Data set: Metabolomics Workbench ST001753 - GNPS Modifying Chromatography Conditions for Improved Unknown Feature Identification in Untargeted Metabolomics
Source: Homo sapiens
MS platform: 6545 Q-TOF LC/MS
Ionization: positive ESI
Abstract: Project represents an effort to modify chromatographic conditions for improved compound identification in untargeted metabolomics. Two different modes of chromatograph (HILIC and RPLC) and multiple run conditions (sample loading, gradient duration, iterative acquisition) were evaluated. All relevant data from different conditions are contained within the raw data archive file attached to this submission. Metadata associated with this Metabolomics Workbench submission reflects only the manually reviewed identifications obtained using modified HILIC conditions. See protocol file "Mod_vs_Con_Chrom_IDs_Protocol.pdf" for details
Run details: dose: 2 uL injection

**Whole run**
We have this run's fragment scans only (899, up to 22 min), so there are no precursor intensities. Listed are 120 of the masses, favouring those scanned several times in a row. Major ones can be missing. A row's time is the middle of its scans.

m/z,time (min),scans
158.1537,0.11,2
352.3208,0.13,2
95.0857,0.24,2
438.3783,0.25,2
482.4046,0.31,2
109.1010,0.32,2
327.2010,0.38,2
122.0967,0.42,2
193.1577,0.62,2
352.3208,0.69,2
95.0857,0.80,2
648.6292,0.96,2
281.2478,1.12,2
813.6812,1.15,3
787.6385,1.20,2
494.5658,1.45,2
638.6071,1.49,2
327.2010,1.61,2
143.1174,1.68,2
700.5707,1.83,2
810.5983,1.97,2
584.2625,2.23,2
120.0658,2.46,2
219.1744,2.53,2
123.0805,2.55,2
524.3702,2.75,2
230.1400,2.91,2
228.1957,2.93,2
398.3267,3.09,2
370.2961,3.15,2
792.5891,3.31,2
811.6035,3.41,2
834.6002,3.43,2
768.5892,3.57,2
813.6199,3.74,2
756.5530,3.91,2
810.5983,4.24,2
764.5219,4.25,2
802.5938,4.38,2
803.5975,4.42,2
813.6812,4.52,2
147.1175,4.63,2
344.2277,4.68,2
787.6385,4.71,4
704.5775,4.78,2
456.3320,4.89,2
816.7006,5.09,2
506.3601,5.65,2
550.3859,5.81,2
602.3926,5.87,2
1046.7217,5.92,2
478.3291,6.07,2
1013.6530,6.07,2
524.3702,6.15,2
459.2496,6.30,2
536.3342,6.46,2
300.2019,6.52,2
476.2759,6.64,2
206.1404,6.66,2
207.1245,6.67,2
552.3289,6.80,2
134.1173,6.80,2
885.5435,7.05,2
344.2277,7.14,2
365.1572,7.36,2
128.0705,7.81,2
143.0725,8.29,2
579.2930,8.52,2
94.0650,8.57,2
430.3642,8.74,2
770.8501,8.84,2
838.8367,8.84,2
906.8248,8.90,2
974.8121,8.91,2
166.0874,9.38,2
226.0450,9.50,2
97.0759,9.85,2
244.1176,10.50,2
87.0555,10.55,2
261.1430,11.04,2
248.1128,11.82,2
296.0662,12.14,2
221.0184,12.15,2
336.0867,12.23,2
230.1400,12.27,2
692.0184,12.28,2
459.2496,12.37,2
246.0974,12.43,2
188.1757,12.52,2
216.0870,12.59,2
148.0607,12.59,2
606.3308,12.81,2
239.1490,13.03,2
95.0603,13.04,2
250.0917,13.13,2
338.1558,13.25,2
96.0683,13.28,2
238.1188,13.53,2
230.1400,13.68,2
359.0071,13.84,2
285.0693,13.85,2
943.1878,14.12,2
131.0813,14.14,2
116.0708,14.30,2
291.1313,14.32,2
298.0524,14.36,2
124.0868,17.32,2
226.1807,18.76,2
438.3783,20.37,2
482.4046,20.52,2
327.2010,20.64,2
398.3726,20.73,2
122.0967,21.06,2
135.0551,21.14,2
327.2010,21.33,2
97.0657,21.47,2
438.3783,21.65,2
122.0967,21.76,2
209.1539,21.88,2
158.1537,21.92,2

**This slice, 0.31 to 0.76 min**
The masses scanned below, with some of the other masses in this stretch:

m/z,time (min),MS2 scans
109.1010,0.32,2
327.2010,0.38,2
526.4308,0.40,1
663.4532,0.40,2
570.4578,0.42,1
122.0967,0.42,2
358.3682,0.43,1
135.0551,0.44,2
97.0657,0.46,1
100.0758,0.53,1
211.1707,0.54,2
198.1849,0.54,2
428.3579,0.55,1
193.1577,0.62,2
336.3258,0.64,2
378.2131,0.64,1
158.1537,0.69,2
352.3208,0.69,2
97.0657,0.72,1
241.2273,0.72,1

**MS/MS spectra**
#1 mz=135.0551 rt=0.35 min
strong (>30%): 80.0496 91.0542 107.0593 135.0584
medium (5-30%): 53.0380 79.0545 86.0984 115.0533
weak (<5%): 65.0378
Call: Likely formula C7H6N2O ([M+H]+, ion C7H7N2O+).

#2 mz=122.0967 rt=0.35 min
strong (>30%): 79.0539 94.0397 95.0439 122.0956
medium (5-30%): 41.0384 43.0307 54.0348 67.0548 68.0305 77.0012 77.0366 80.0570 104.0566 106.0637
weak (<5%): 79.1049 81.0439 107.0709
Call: Composition C8H12N+; not identified further.

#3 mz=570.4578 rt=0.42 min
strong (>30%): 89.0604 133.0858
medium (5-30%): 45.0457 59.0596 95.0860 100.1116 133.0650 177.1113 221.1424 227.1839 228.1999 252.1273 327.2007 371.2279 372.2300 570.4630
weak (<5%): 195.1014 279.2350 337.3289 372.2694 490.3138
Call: Likely formula C29H60O9 ([M+NH4]+, ion C29H64NO9+). Likely class: Organooxygen compounds.
Assigned peaks:
  570.4630 = precursor
  371.2279 = C16H35O9+
  327.2007 = C14H31O8+
  177.1113 = C8H17O4+
  133.0858 = C6H13O3+
  133.0650 = C9H9O+
  95.0860 = C7H11+
  89.0604 = C4H9O2+
Candidates for C29H60O9 [M+NH4]+, with the chance of each:
  CCCCCCCCCCCC(C)OCCOCCOCCOCCOCCOCCOCCOCCO (26%)
  CCCCCCCCCCCCCOCCOCCOCCOCCOCCOCCOCCOCCO (14%)
  CCCCCCCCCCC(CC)OCCOCCOCCOCCOCCOCCOCCOCCO (in silico) (4%)
  CCCCCCC(CCCCCC)OCCOCCOCCOCCOCCOCCOCCOCCO (in silico) (3%)
  something else (53%)

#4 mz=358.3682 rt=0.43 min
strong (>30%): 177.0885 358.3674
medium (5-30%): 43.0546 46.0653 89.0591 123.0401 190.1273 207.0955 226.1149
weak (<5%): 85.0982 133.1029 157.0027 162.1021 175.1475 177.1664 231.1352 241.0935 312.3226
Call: Fragments with one fitting formula: 89.0591 C4H9O2+, 46.0653 C2H8N+, 43.0546 C3H7+. Commonly read as 89.0591 (polyethylene glycol unit), though other structures fit. No formula scored well. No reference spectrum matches.

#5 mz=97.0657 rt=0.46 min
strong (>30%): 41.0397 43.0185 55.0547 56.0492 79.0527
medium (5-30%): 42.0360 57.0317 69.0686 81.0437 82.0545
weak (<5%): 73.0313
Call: Neutral losses: C2H2O to 55.0547. Fragments with one fitting formula: 55.0547 C4H7+. No formula scored well. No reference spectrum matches.

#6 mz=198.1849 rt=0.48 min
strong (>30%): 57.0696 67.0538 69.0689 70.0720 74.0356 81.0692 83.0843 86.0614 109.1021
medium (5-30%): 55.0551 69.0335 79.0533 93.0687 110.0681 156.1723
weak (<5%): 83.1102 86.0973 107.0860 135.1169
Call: Composition C12H24NO+; not identified further.
Assigned peaks:
  135.1169 = C10H15+
  109.1021 = C8H13+ (loss of C4H11NO)
  81.0692 = C6H9+
  79.0533 = C6H7+
  69.0689 = C5H9+
  69.0335 = C4H5O+
  67.0538 = C5H7+
  57.0696 = C4H9+
  55.0551 = C4H7+

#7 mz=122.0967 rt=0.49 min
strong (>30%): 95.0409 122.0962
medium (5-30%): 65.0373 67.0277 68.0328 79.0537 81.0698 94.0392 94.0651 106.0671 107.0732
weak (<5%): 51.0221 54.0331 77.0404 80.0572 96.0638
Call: Composition C8H12N+; not identified further.

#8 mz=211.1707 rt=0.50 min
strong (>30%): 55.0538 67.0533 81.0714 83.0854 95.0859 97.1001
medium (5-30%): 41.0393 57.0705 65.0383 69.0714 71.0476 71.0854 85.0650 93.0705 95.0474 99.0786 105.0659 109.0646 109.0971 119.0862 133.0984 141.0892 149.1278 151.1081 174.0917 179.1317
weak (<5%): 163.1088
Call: Fragments with one fitting formula: 109.0646 C7H9O+, 95.0859 C7H11+, 85.0650 C5H9O+, 83.0854 C6H11+, 71.0854 C5H11+, 65.0383 C5H5+, 55.0538 C4H7+. No formula scored well. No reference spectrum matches.

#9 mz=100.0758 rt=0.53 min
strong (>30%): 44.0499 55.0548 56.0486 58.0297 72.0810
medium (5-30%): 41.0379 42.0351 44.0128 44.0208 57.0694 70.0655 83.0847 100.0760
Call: Likely formula C5H9NO ([M+H]+, ion C5H10NO+).
Assigned peaks:
  100.0760 = precursor
  72.0810 = C4H10N+ (loss of CO)
  70.0655 = C4H8N+ (loss of CH2O)
  58.0297 = C2H4NO+ (loss of C3H6)
  57.0694 = C4H9+ (loss of HNCO)
  56.0486 = C3H6N+ (loss of C2H4O)
  55.0548 = C4H7+ (loss of CH3NO)
  44.0499 = C2H6N+ (loss of C3H4O)
  44.0128 = CH2NO+ (loss of C4H8)
  41.0379 = C3H5+ (loss of C2H5NO)

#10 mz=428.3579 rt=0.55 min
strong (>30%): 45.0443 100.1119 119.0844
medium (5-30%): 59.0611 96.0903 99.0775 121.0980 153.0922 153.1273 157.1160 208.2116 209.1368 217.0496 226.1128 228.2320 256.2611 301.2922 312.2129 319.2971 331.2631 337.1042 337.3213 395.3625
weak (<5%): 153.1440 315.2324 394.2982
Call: Fragments with one fitting formula: 153.1273 C10H17O+, 100.1119 C6H14N+. No formula scored well. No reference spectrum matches.

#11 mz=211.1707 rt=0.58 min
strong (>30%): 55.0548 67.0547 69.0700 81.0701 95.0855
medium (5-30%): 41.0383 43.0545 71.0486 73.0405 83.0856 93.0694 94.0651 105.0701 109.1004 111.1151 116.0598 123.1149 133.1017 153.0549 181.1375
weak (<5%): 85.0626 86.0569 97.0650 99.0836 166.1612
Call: Fragments with one fitting formula: 95.0855 C7H11+, 93.0694 C7H9+, 83.0856 C6H11+, 81.0701 C6H9+, 69.0700 C5H9+, 67.0547 C5H7+, 55.0548 C4H7+, 43.0545 C3H7+, 41.0383 C3H5+. No formula scored well. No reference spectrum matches.

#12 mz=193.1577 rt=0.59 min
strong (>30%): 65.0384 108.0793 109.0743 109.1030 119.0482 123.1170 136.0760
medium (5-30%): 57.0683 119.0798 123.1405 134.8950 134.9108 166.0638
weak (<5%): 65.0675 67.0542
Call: Fragments with one fitting formula: 123.1170 C9H15+, 65.0384 C5H5+. No formula scored well. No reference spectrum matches.

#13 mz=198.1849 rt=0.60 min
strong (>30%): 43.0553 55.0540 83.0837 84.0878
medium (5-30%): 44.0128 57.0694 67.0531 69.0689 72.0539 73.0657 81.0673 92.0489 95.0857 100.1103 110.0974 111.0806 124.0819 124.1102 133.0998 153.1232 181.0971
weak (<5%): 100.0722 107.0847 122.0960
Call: Composition C12H24NO+; not identified further.

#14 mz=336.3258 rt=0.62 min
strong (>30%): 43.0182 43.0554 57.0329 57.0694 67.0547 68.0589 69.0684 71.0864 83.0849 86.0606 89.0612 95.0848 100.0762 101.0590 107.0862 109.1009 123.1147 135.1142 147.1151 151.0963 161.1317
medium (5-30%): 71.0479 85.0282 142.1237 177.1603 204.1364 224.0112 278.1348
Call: Tentative composition C22H42NO+.

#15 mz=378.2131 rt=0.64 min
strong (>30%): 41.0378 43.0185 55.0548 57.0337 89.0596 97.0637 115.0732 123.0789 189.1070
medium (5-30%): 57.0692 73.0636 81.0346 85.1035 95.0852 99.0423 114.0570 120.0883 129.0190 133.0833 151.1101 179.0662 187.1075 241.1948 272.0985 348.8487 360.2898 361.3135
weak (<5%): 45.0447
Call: Fragments with one fitting formula: 95.0852 C7H11+, 89.0596 C4H9O2+, 57.0337 C3H5O+, 55.0548 C4H7+. Commonly read as 89.0596 (polyethylene glycol unit), though other structures fit. No formula scored well. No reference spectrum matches.

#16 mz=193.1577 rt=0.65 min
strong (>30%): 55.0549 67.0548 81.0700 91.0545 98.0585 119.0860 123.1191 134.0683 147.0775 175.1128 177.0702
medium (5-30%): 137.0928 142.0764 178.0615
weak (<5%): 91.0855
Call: Fragments with one fitting formula: 119.0860 C9H11+, 91.0545 C7H7+, 81.0700 C6H9+, 67.0548 C5H7+. Commonly read as 91.0545 (benzyl or tropylium), though other structures fit. No formula scored well. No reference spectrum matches.

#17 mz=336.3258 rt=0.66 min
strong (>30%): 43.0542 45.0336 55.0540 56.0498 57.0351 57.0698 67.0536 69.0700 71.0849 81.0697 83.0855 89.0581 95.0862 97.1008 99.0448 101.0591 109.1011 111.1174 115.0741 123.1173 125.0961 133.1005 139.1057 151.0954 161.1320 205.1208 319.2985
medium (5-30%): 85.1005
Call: Likely formula C22H41NO ([M+H]+, ion C22H42NO+).
Assigned peaks:
  319.2985 = C22H39O+ (loss of NH3)
  161.1320 = C12H17+
  133.1005 = C10H13+
  125.0961 = C8H13O+
  123.1173 = C9H15+
  111.1174 = C8H15+
  109.1011 = C8H13+
  97.1008 = C7H13+
  95.0862 = C7H11+
  85.1005 = C6H13+
  83.0855 = C6H11+
  81.0697 = C6H9+
  71.0849 = C5H11+
  69.0700 = C5H9+
  67.0536 = C5H7+
  57.0698 = C4H9+
  56.0498 = C3H6N+
  55.0540 = C4H7+
  45.0336 = C2H5O+
  43.0542 = C3H7+

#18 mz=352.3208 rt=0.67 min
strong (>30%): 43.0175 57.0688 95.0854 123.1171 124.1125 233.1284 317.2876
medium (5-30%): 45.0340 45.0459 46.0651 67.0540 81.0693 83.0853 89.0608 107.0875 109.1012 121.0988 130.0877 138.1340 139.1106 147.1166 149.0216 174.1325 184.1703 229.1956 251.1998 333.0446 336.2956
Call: Tentative composition C22H42NO2+.
Assigned peaks:
  251.1998 = C16H27O2+
  184.1703 = C11H22NO+
  147.1166 = C11H15+
  123.1171 = C9H15+
  109.1012 = C8H13+
  95.0854 = C7H11+
  83.0853 = C6H11+
  81.0693 = C6H9+
  67.0540 = C5H7+
  45.0340 = C2H5O+
  43.0175 = C2H3O+

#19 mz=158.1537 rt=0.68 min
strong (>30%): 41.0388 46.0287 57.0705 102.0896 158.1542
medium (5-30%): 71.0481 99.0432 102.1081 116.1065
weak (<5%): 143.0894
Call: Likely formula C9H19NO ([M+H]+, ion C9H20NO+). Likely class: Carboxylic acids and derivatives.
Assigned peaks:
  158.1542 = precursor
  116.1065 = C6H14NO+ (loss of C3H6)
  71.0481 = C4H7O+ (loss of C5H13N)
  57.0705 = C4H9+
  46.0287 = CH4NO+
  41.0388 = C3H5+

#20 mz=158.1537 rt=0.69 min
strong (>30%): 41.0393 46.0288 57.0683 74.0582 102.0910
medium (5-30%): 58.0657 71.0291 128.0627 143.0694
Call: Tentative composition C9H20NO+. The call may need more than this one scan.
Assigned peaks:
  102.0910 = C5H12NO+ (loss of C4H8)
  58.0657 = C3H8N+
  46.0288 = CH4NO+
  41.0393 = C3H5+

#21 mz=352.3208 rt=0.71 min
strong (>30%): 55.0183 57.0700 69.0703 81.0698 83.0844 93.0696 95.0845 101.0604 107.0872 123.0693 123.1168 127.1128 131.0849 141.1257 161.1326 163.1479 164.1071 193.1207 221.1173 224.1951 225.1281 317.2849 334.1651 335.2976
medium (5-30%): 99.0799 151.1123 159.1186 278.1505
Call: Composition C22H42NO2+; not identified further.

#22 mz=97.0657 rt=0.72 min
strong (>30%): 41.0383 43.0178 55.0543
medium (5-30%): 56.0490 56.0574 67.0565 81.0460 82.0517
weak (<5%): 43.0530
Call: Neutral losses: C2H2O to 55.0543. Fragments with one fitting formula: 55.0543 C4H7+, 43.0178 C2H3O+, 41.0383 C3H5+. No formula scored well. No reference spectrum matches.

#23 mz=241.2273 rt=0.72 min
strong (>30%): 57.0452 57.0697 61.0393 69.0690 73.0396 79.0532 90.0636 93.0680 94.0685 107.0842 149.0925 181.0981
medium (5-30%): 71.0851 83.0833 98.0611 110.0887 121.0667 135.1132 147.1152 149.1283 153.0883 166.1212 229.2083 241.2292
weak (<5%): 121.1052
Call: Tentative composition C14H29N2O+. Some main peaks are unassigned, so the spectrum may be mixed.

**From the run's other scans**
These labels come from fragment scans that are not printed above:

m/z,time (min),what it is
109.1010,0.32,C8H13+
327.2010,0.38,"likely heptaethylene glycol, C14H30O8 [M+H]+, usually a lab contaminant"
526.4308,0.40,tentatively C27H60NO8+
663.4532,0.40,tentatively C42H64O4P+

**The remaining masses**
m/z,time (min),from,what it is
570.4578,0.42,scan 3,probably C29H60O9 [M+NH4]+
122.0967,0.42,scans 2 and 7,probably C8H12N+
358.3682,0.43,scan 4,not assigned
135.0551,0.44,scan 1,probably C7H6N2O [M+H]+
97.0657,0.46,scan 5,not assigned
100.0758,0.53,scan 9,probably C5H9NO [M+H]+
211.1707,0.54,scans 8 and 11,not assigned
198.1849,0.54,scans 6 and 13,C12H24NO+
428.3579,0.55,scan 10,not assigned
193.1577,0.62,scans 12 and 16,not assigned
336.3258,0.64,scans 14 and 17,probably C22H41NO [M+H]+
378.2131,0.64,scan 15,not assigned
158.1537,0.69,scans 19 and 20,probably C9H19NO [M+H]+
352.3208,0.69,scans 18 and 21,tentatively C22H42NO2+
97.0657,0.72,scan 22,not assigned
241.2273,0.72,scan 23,tentatively C14H29N2O+ (the spectrum may be mixed)